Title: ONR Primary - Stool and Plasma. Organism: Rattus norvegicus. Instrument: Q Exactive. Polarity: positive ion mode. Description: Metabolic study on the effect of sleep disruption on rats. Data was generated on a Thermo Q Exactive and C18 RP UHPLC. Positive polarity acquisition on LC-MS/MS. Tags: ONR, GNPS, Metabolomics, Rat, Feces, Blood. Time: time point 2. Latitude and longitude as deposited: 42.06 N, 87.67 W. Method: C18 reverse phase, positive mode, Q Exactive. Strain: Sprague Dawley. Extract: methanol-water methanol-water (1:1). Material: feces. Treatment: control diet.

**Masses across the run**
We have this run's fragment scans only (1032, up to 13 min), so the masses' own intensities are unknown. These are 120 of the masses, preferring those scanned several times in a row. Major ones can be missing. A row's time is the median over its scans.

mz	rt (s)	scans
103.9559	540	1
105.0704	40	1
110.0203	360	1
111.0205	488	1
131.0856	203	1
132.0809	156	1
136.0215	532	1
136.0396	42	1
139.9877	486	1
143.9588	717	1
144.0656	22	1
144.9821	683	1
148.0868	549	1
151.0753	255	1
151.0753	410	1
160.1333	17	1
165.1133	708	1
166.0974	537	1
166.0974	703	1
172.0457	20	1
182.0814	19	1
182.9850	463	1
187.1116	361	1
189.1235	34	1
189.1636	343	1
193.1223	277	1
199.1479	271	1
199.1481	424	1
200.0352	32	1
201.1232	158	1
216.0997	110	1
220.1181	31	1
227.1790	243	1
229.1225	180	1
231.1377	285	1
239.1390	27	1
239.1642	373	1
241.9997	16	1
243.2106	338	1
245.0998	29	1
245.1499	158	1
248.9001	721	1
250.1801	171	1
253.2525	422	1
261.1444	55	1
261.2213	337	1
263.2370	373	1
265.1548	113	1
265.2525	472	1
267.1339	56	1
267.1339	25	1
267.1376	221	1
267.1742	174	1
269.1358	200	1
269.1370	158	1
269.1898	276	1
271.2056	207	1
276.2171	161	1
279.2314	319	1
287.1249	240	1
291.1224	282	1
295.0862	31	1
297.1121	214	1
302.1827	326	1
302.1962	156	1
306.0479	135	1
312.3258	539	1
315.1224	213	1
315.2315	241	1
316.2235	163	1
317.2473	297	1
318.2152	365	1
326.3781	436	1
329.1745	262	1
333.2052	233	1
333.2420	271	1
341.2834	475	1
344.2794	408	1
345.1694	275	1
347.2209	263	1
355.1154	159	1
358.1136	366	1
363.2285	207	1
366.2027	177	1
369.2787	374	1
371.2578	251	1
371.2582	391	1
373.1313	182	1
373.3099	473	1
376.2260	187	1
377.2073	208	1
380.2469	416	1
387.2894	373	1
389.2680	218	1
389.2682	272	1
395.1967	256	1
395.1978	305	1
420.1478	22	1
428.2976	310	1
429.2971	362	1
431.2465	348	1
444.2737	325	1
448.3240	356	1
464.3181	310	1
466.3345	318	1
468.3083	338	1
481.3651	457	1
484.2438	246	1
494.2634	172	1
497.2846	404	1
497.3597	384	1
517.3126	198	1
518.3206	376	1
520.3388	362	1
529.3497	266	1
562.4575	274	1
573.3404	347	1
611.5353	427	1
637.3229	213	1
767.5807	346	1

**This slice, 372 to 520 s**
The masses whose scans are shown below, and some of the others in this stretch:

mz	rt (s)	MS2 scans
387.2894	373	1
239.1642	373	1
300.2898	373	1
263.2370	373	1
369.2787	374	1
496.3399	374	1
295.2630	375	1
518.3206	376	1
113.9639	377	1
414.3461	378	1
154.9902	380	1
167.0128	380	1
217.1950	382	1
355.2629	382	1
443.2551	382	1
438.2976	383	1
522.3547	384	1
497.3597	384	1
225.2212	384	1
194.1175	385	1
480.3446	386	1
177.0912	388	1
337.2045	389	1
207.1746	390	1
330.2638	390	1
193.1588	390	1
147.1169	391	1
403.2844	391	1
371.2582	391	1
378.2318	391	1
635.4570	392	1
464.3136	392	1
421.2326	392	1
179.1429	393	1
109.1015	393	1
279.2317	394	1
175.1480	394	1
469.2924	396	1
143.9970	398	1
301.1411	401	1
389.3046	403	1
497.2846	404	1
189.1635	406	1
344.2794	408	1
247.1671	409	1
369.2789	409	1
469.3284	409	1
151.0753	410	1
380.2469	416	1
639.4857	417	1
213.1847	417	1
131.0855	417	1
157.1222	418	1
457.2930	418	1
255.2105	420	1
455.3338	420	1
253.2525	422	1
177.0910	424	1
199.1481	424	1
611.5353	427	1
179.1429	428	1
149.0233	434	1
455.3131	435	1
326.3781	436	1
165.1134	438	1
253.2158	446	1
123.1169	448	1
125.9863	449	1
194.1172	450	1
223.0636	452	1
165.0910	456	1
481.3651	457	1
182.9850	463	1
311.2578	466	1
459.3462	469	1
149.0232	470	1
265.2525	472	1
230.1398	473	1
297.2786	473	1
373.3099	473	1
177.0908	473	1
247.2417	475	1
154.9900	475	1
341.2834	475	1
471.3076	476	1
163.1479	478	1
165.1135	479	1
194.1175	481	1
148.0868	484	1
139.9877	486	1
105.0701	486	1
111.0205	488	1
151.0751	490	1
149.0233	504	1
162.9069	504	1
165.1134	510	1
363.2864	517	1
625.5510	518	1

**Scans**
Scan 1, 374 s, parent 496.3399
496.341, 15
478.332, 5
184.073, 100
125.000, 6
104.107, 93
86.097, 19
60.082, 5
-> Level 3: LPC 16:0 | C24H50NO7P | [M+H]+.
Peaks: 60.082 = C3H10N+; 86.097 = C5H12N+; 104.107 = C5H14NO+; 125.000 = C2H6O4P+; 184.073 = C5H15NO4P+; 478.332 = C24H49NO6P+ loss of H2O; 496.341 = C24H51NO7P+ precursor

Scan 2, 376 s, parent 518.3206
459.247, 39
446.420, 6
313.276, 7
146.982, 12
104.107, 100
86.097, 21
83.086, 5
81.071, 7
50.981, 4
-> Appears at about the same time as scan 1, and together they fit one molecule, C24H50NO7P, as [M+H]+ there and [M+Na]+ here. C24H50NO7P, seen as [M+Na]+: LPC 16:0.
Peaks: 81.071 = C6H9+; 83.086 = C6H11+; 86.097 = C5H12N+; 104.107 = C5H14NO+; 146.982 = C2H5NaO4P+; 459.247 = C21H41NaO7P+ loss of C3H9N

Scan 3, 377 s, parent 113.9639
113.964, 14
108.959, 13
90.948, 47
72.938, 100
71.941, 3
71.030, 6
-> Likely iron adduct ion: FeC2H4NO+.

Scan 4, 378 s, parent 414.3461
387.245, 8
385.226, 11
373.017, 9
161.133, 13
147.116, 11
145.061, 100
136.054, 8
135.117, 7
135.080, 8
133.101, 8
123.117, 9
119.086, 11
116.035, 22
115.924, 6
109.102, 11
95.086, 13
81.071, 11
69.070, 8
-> By mass alone: 161.133 C12H17+, 147.116 C11H15+, 145.061 C5H9N2O3+, 135.117 C10H15+, 133.101 C10H13+, 123.117 C9H15+, 119.086 C9H11+, 116.035 C4H6NO3+, 109.102 C8H13+, 95.086 C7H11+, 81.071 C6H9+, 69.070 C5H9+. Formula: undetermined. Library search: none.

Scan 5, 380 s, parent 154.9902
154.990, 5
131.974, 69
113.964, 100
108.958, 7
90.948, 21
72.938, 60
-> Reads as inorganic or metal-containing ion.

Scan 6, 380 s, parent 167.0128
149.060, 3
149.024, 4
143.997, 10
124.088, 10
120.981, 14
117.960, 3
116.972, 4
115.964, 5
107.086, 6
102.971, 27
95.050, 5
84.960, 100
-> Reads as inorganic or metal-containing ion.

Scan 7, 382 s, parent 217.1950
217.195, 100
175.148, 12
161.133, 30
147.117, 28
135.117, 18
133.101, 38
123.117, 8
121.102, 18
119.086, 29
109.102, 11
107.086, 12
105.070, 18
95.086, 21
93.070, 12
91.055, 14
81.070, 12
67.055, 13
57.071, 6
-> Ion formula C16H25+; adduct and structure open.
Peaks: 57.071 = C4H9+ loss of C12H16; 67.055 = C5H7+ loss of C11H18; 81.070 = C6H9+ loss of C10H16; 91.055 = C7H7+ loss of C9H18; 93.070 = C7H9+ loss of C9H16; 95.086 = C7H11+ loss of C9H14; 105.070 = C8H9+ loss of C8H16; 107.086 = C8H11+ loss of C8H14; 109.102 = C8H13+ loss of C8H12; 119.086 = C9H11+ loss of C7H14; 121.102 = C9H13+ loss of C7H12; 123.117 = C9H15+ loss of C7H10; 133.101 = C10H13+ loss of C6H12; 135.117 = C10H15+ loss of C6H10; 147.117 = C11H15+ loss of C5H10; 161.133 = C12H17+ loss of C4H8; 175.148 = C13H19+ loss of C3H6; 217.195 = C16H25+ precursor

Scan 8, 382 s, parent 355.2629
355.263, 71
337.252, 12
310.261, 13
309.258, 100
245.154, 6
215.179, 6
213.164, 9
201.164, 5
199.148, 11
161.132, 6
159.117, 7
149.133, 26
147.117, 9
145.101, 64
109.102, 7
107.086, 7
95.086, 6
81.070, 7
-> Ion formula C24H35O2+; adduct and structure open.
Peaks: 81.070 = C6H9+; 95.086 = C7H11+; 107.086 = C8H11+; 109.102 = C8H13+; 145.101 = C11H13+; 147.117 = C11H15+; 149.133 = C11H17+; 159.117 = C12H15+ loss of C12H20O2; 161.132 = C12H17+ loss of C12H18O2; 199.148 = C15H19+ loss of C9H16O2; 201.164 = C15H21+ loss of C9H14O2; 213.164 = C16H21+ loss of C8H14O2; 215.179 = C16H23+ loss of C8H12O2; 245.154 = C16H21O2+ loss of C8H14; 309.258 = C23H33+ loss of CH2O2; 337.252 = C24H33O+ loss of H2O; 355.263 = C24H35O2+ precursor

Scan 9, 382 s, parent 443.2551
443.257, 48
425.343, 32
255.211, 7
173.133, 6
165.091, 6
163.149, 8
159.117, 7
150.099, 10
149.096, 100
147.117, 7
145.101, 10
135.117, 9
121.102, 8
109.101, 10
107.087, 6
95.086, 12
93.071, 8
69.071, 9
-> [M+K]+ of C25H40O4; a weak lead is methyl (3alpha)-3-hydroxy-12-oxocholan-24-oate, COC(=O)CCC(C)C1CCC2C3CCC4CC(O)CCC4(C)C3CC(=O)C12C or something close to it. This ion alone may not settle the call.
Peaks: 69.071 = C5H9+; 93.071 = C7H9+; 95.086 = C7H11+; 107.087 = C8H11+; 109.101 = C8H13+; 121.102 = C9H13+; 135.117 = C10H15+; 145.101 = C11H13+; 147.117 = C11H15+; 149.096 = C10H13O+; 159.117 = C12H15+; 163.149 = C12H19+; 165.091 = C10H13O2+; 173.133 = C13H17+; 255.211 = C19H27+ loss of C6H13KO4; 443.257 = C25H40KO4+ precursor

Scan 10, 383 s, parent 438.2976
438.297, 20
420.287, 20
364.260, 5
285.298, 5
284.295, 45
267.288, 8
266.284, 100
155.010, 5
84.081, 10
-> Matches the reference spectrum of LPE O-16:1: C21H44NO6P, ion [M+H]+.
Peaks: 84.081 = C5H10N+; 155.010 = C3H8O5P+; 266.284 = C18H36N+ loss of C3H9O6P; 284.295 = C18H38NO+ loss of C3H7O5P; 420.287 = C21H43NO5P+ loss of H2O; 438.297 = C21H45NO6P+ precursor

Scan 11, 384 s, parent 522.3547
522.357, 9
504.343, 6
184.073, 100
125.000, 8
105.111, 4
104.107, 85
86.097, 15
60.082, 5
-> [M+H]+ of LPC 18:1, C26H52NO7P (rule-based lipid annotation).
Peaks: 60.082 = C3H10N+; 86.097 = C5H12N+; 104.107 = C5H14NO+; 125.000 = C2H6O4P+; 184.073 = C5H15NO4P+; 522.357 = C26H53NO7P+ precursor

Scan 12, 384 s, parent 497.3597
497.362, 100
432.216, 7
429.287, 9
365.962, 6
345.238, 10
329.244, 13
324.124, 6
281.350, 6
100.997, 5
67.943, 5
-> Ion formula probably C30H50NaO4+. This scan alone may not settle the call.

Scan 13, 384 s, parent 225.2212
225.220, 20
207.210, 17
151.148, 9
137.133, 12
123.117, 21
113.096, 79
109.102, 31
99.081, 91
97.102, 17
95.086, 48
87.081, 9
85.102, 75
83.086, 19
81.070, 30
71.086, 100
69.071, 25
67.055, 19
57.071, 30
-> Ion formula C15H29O+; adduct and structure open.
Peaks: 57.071 = C4H9+ loss of C11H20O; 67.055 = C5H7+ loss of C10H22O; 69.071 = C5H9+ loss of C10H20O; 71.086 = C5H11+ loss of C10H18O; 81.070 = C6H9+ loss of C9H20O; 83.086 = C6H11+ loss of C9H18O; 85.102 = C6H13+ loss of C9H16O; 87.081 = C5H11O+ loss of C10H18; 95.086 = C7H11+ loss of C8H18O; 97.102 = C7H13+ loss of C8H16O; 99.081 = C6H11O+ loss of C9H18; 109.102 = C8H13+ loss of C7H16O; 113.096 = C7H13O+ loss of C8H16; 123.117 = C9H15+ loss of C6H14O; 137.133 = C10H17+ loss of C5H12O; 151.148 = C11H19+ loss of C4H10O; 207.210 = C15H27+ loss of H2O; 225.220 = C15H29O+ precursor

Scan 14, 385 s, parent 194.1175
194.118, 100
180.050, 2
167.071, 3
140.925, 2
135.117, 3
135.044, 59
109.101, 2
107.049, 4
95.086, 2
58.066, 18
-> [M]+ of C11H16NO2; best candidate, uncertain: (4-carboxyphenyl)methyl-trimethylazanium, C[N+](C)(C)Cc1ccc(C(=O)O)cc1.
Candidates for C11H16NO2 [M]+, with the chance of each: (4-carboxyphenyl)methyl-trimethylazanium, C[N+](C)(C)Cc1ccc(C(=O)O)cc1 57%; (3-carboxyphenyl)methyl-trimethylazanium, C[N+](C)(C)Cc1cccc(C(=O)O)c1 6%; other 37%
Peaks: 58.066 = C3H8N+ loss of C8H8O2; 95.086 = C7H11+ loss of C4H5NO2; 107.049 = C7H7O+ loss of C4H9NO; 135.044 = C8H7O2+ loss of C3H9N; 135.117 = C10H15+ loss of CHNO2; 194.118 = C11H16NO2+ precursor

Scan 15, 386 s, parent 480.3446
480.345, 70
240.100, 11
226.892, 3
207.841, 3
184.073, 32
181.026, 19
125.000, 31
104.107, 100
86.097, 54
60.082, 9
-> Ion formula C24H51NO6P+; adduct and structure open. Class: Glycerophospholipids.
Peaks: 60.082 = C3H10N+; 86.097 = C5H12N+; 104.107 = C5H14NO+; 125.000 = C2H6O4P+; 181.026 = C5H10O5P+; 184.073 = C5H15NO4P+; 240.100 = C8H19NO5P+; 480.345 = C24H51NO6P+ precursor

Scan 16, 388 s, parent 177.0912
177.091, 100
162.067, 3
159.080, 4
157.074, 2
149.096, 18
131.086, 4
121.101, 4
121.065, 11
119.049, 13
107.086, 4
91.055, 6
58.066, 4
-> Ion formula C11H13O2+; adduct and structure open.
Peaks: 91.055 = C7H7+ loss of C4H6O2; 107.086 = C8H11+ loss of C3H2O2; 119.049 = C8H7O+ loss of C3H6O; 121.065 = C8H9O+ loss of C3H4O; 121.101 = C9H13+ loss of C2O2; 131.086 = C10H11+ loss of CH2O2; 149.096 = C10H13O+ loss of CO; 159.080 = C11H11O+ loss of H2O; 162.067 = C10H10O2+•; 177.091 = C11H13O2+ precursor

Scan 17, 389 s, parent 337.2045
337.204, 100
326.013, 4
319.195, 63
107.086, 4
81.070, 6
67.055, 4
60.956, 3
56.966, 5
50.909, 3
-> Precursor loses H2O to 319.195. By mass alone: 107.086 C8H11+, 81.070 C6H9+, 67.055 C5H7+. Ranked ion formulas (unconfirmed): C16H33O5S+, score 0.19. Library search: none.

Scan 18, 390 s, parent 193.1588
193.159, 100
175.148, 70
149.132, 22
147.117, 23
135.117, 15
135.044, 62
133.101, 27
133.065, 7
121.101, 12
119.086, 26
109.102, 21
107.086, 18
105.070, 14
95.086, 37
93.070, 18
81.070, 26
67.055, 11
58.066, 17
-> Likely formula C13H20O ([M+H]+, ion C13H21O+).
Peaks: 67.055 = C5H7+ loss of C8H14O; 81.070 = C6H9+ loss of C7H12O; 93.070 = C7H9+ loss of C6H12O; 95.086 = C7H11+ loss of C6H10O; 105.070 = C8H9+ loss of C5H12O; 107.086 = C8H11+ loss of C5H10O; 109.102 = C8H13+ loss of C5H8O; 119.086 = C9H11+ loss of C4H10O; 121.101 = C9H13+ loss of C4H8O; 133.101 = C10H13+ loss of C3H8O; 135.117 = C10H15+ loss of C3H6O; 147.117 = C11H15+ loss of C2H6O; 149.132 = C11H17+ loss of C2H4O; 175.148 = C13H19+ loss of H2O; 193.159 = C13H21O+ precursor

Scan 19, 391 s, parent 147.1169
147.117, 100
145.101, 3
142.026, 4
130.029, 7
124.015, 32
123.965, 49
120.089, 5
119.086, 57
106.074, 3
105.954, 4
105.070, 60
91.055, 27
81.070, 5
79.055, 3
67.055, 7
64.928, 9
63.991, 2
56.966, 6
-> Ion formula probably C11H15+. This scan alone may not settle the call.
Peaks: 67.055 = C5H7+ loss of C6H8; 79.055 = C6H7+ loss of C5H8; 81.070 = C6H9+ loss of C5H6; 91.055 = C7H7+ loss of C4H8; 105.070 = C8H9+ loss of C3H6; 119.086 = C9H11+ loss of C2H4; 147.117 = C11H15+ precursor

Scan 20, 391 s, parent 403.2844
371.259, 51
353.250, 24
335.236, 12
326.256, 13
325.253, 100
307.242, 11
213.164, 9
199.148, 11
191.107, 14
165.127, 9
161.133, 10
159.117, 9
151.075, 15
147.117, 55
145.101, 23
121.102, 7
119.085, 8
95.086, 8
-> Likely formula C25H38O4 ([M+H]+, ion C25H39O4+).
Candidates for C25H38O4 [M+H]+, with the chance of each: COC(=O)CCC(C)C1CCC2C3CCC4CC(=O)CCC4(C)C3CC(=O)C12C 32%; COC(=O)CCC(C)C1CCC2C3C(=O)CC4CCCCC4(C)C3CC(=O)C12C 3%; 5beta-Cholanic acid 3,7-dione methyl ester, COC(=O)CCC(C)C1CCC2C3C(=O)CC4CC(=O)CCC4(C)C3CCC12C 3%; COC(=O)CCC(C)C1CCC2C3CCC4CC5CCC4(C)C3(O5)C(=O)CC12C 3%; COC(=O)CCC(C)C1CCC2C3C(=O)CC4CCCCC4(C)C3C(=O)CC12C 3%; other 56%
Peaks: 95.086 = C7H11+; 119.085 = C9H11+; 121.102 = C9H13+; 145.101 = C11H13+; 147.117 = C11H15+; 151.075 = C9H11O2+; 159.117 = C12H15+; 161.133 = C12H17+; 165.127 = C11H17O+; 191.107 = C12H15O2+; 199.148 = C15H19+; 213.164 = C16H21+ loss of C9H18O4; 307.242 = C23H31+; 325.253 = C23H33O+ loss of C2H6O3; 335.236 = C24H31O+; 371.259 = C24H35O3+ loss of CH4O

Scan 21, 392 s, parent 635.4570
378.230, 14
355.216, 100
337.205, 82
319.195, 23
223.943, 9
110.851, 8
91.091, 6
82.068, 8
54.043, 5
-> Ranked ion formulas (unconfirmed): C43H59N2O2+, score 0.30. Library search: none.

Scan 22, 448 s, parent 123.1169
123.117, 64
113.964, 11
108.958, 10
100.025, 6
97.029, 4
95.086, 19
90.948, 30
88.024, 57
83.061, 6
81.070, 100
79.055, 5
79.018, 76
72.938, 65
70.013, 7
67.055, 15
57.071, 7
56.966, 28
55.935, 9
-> Ion formula C9H15+; adduct and structure open. Some main peaks are unassigned, so the spectrum may be mixed.

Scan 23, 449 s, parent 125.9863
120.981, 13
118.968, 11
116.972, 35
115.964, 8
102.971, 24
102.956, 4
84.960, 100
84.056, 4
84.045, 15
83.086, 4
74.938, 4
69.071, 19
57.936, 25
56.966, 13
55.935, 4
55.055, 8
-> Reads as inorganic or metal-containing ion.

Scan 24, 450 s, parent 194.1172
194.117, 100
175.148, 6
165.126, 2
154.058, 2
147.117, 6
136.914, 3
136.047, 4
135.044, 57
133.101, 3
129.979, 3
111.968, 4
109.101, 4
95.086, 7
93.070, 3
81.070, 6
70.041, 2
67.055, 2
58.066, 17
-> [M]+ of C11H16NO2; best candidate, uncertain: (4-carboxyphenyl)methyl-trimethylazanium, C[N+](C)(C)Cc1ccc(C(=O)O)cc1.
Candidates for C11H16NO2 [M]+, with the chance of each: (4-carboxyphenyl)methyl-trimethylazanium, C[N+](C)(C)Cc1ccc(C(=O)O)cc1 54%; (3-carboxyphenyl)methyl-trimethylazanium, C[N+](C)(C)Cc1cccc(C(=O)O)c1 6%; other 40%
Peaks: 58.066 = C3H8N+ loss of C8H8O2; 81.070 = C6H9+ loss of C5H7NO2; 93.070 = C7H9+ loss of C4H7NO2; 95.086 = C7H11+ loss of C4H5NO2; 109.101 = C8H13+ loss of C3H3NO2; 133.101 = C10H13+ loss of CH3NO2; 135.044 = C8H7O2+ loss of C3H9N; 194.117 = C11H16NO2+ precursor

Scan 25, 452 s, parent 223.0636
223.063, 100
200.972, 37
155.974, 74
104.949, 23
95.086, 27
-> Reads as inorganic or metal-containing ion. This scan alone may not settle the call.

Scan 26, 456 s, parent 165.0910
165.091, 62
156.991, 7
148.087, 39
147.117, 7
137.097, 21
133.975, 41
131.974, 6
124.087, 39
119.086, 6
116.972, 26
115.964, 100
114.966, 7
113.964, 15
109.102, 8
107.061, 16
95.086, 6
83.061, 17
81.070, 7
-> Ion formula probably C10H13O2+. May be an in-source fragment. Some main peaks are unassigned, so the spectrum may be mixed.

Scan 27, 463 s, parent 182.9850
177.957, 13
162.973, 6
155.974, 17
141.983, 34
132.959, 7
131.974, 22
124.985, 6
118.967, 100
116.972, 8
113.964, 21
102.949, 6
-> Reads as inorganic or metal-containing ion.

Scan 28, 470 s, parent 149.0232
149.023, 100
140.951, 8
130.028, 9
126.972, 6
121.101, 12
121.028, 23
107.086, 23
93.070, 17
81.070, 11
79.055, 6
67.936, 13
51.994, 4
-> Ion formula probably C8H5O3+.

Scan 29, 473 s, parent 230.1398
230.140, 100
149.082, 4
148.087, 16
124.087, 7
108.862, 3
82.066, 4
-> Likely formula C12H15N5 ([M+H]+, ion C12H16N5+).
Candidates for C12H15N5 [M+H]+, with the chance of each: Cc1cc(C)nc(Nc2nc(C)cc(C)n2)n1 49%; other 51%
Peaks: 82.066 = C5H8N+ loss of C7H8N4; 124.087 = C6H10N3+ loss of C6H6N2; 148.087 = C8H10N3+ loss of C4H6N2; 149.082 = C7H9N4+ loss of C5H7N; 230.140 = C12H16N5+ precursor

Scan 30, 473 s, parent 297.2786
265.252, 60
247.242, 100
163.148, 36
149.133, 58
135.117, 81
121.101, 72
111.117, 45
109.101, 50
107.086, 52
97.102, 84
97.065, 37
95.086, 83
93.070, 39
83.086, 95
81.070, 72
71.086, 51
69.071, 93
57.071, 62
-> A weak lead: FA 18:1 methyl ester, C19H36O2, [M+H]+.
Peaks: 57.071 = C4H9+; 69.071 = C5H9+; 71.086 = C5H11+; 81.070 = C6H9+; 83.086 = C6H11+; 93.070 = C7H9+; 95.086 = C7H11+; 97.065 = C6H9O+; 97.102 = C7H13+; 107.086 = C8H11+; 109.101 = C8H13+ loss of C11H24O2; 111.117 = C8H15+ loss of C11H22O2; 121.101 = C9H13+; 135.117 = C10H15+; 149.133 = C11H17+; 163.148 = C12H19+; 247.242 = C18H31+; 265.252 = C18H33O+ loss of CH4O

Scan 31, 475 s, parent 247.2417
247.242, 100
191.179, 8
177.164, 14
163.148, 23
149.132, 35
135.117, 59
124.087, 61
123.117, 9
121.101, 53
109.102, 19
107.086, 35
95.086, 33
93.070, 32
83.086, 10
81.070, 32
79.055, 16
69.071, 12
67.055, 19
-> Ion formula C18H31+; adduct and structure open.
Peaks: 67.055 = C5H7+ loss of C13H24; 69.071 = C5H9+ loss of C13H22; 79.055 = C6H7+ loss of C12H24; 81.070 = C6H9+ loss of C12H22; 83.086 = C6H11+ loss of C12H20; 93.070 = C7H9+ loss of C11H22; 95.086 = C7H11+ loss of C11H20; 107.086 = C8H11+ loss of C10H20; 109.102 = C8H13+ loss of C10H18; 121.101 = C9H13+ loss of C9H18; 123.117 = C9H15+ loss of C9H16; 135.117 = C10H15+ loss of C8H16; 149.132 = C11H17+ loss of C7H14; 163.148 = C12H19+ loss of C6H12; 177.164 = C13H21+ loss of C5H10; 191.179 = C14H23+ loss of C4H8; 247.242 = C18H31+ precursor

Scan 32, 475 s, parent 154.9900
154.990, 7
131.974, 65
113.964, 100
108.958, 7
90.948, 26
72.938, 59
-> Reads as inorganic or metal-containing ion.

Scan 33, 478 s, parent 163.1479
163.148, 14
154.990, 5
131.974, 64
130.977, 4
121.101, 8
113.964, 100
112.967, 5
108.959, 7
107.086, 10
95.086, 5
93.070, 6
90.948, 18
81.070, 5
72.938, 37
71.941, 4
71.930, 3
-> Ion formula C12H19+; adduct and structure open. This scan alone may not settle the call. Some main peaks are unassigned, so the spectrum may be mixed.

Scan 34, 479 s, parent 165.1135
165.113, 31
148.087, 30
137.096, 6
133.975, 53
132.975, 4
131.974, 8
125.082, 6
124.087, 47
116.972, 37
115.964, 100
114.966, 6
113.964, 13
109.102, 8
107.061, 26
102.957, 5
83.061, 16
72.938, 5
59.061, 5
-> Ion formula probably C8H13N4+. Some main peaks are unassigned, so the spectrum may be mixed.

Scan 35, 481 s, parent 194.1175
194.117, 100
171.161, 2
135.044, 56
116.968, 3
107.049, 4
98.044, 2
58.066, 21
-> [M]+ of C11H16NO2; best candidate, uncertain: (4-carboxyphenyl)methyl-trimethylazanium, C[N+](C)(C)Cc1ccc(C(=O)O)cc1.
Candidates for C11H16NO2 [M]+, with the chance of each: (4-carboxyphenyl)methyl-trimethylazanium, C[N+](C)(C)Cc1ccc(C(=O)O)cc1 58%; (3-carboxyphenyl)methyl-trimethylazanium, C[N+](C)(C)Cc1cccc(C(=O)O)c1 6%; other 36%
Peaks: 58.066 = C3H8N+ loss of C8H8O2; 107.049 = C7H7O+ loss of C4H9NO; 135.044 = C8H7O2+ loss of C3H9N; 194.117 = C11H16NO2+ precursor

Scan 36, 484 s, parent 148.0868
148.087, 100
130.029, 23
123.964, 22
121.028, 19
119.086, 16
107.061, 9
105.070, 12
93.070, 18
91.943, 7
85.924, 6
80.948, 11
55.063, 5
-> Ion formula C8H10N3+; adduct and structure open. This scan alone may not settle the call.

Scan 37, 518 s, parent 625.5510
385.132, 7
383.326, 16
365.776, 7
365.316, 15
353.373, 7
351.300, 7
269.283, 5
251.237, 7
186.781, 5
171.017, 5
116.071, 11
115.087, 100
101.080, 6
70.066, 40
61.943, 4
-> Likely formula C37H72N2O5 ([M+H]+, ion C37H73N2O5+).
Candidates for C37H72N2O5 [M+H]+, with the chance of each: Ornithine-containing lipid, CC(C)CCCCCCCCCCCC(=O)OC(CCCCCCCCCCCC(C)C)CC(=O)NC(CCCN)C(=O)O 19%; CCCCCCCCCCCCCCC(CC(=O)NC(CCCN)C(=O)O)OC(=O)CCCCCCCCCCCC(C)C (in silico) 5%; other 76%
Peaks: 70.066 = C4H8N+; 115.087 = C5H11N2O+; 116.071 = C5H10NO2+; 251.237 = C17H31O+; 351.300 = C21H39N2O2+; 365.316 = C22H41N2O2+; 383.326 = C22H43N2O3+

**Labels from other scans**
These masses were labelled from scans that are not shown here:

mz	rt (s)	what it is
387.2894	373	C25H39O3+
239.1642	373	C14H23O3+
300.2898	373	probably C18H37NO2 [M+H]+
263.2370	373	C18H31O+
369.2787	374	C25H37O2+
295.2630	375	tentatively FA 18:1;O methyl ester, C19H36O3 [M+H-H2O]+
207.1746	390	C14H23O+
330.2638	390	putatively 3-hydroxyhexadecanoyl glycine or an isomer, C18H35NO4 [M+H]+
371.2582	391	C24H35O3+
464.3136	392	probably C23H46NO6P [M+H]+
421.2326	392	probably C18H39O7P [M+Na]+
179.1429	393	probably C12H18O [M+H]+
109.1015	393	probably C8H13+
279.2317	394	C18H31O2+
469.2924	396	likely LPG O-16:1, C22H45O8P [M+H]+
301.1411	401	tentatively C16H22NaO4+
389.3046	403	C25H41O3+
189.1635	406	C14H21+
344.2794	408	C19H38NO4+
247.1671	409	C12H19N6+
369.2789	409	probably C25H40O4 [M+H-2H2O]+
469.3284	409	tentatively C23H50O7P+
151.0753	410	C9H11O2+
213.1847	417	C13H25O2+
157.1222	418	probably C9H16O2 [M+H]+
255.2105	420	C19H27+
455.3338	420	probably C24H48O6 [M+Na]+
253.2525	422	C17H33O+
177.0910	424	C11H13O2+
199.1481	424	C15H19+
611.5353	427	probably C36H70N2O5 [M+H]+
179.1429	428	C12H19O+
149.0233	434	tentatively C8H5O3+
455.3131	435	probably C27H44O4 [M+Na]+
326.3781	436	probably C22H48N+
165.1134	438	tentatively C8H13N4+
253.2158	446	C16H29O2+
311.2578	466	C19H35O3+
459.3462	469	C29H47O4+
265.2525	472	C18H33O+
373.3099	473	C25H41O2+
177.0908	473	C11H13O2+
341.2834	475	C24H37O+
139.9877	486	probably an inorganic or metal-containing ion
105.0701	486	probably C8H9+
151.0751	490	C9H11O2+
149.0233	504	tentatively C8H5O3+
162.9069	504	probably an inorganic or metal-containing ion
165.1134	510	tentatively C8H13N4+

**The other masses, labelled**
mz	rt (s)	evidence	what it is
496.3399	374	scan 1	LPC 16:0, C24H50NO7P [M+H]+
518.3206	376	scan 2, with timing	probably [M+Na]+ of the molecule that gives 496.3399 (LPC 16:0)
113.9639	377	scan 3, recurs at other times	probably an iron adduct ion (perhaps background, or a peak's tail)
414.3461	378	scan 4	unknown
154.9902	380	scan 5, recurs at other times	probably an inorganic or metal-containing ion (perhaps background, or a peak's tail)
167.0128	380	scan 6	probably an inorganic or metal-containing ion
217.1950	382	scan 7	C16H25+
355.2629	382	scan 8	C24H35O2+
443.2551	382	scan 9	tentatively methyl (3alpha)-3-hydroxy-12-oxocholan-24-oate or an isomer, C25H40O4 [M+K]+
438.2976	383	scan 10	putatively LPE O-16:1, C21H44NO6P [M+H]+
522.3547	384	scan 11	LPC 18:1, C26H52NO7P [M+H]+
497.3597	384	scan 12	tentatively C30H50NaO4+
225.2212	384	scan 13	C15H29O+
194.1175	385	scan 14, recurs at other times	tentatively (4-carboxyphenyl)methyl-trimethylazanium, C11H16NO2 [M]+, usually a lab contaminant (perhaps background, or a peak's tail)
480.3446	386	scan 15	C24H51NO6P+
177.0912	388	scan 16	C11H13O2+
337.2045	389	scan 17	unknown
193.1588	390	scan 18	probably C13H20O [M+H]+
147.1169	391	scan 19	tentatively C11H15+
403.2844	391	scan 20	probably C25H38O4 [M+H]+
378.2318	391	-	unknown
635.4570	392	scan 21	unknown
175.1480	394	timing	probably [M+H-H2O]+ of the molecule that gives 193.1588 (C13H20O)
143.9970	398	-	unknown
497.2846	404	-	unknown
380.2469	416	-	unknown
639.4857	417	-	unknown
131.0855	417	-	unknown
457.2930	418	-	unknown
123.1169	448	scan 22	probably C9H15+ (the spectrum may be mixed)
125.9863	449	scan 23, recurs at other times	probably an inorganic or metal-containing ion (perhaps background, or a peak's tail)
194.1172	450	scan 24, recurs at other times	tentatively (4-carboxyphenyl)methyl-trimethylazanium, C11H16NO2 [M]+, usually a lab contaminant (perhaps background, or a peak's tail)
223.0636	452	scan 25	probably an inorganic or metal-containing ion
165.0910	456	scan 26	tentatively C10H13O2+ (the spectrum may be mixed)
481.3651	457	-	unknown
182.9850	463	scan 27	probably an inorganic or metal-containing ion
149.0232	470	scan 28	tentatively C8H5O3+
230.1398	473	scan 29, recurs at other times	probably C12H15N5 [M+H]+ (perhaps background, or a peak's tail)
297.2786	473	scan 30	tentatively FA 18:1 methyl ester, C19H36O2 [M+H]+
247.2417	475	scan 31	C18H31+
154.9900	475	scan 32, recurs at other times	probably an inorganic or metal-containing ion (perhaps background, or a peak's tail)
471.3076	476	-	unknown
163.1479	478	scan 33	probably C12H19+ (the spectrum may be mixed)
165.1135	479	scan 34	tentatively C8H13N4+ (the spectrum may be mixed)
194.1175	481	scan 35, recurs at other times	tentatively (4-carboxyphenyl)methyl-trimethylazanium, C11H16NO2 [M]+, usually a lab contaminant (perhaps background, or a peak's tail)
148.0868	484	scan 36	probably C8H10N3+
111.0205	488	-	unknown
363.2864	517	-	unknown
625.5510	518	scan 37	probably C37H72N2O5 [M+H]+

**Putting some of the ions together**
- At 374 s, 2 masses probably come from one molecule, LPC 16:0 (C24H50NO7P): 496.3399 [M+H]+ and 518.3206 [M+Na]+.
- At 390 s, 2 masses probably come from one molecule, C13H20O: 193.1588 [M+H]+ and 175.1480 [M+H-H2O]+.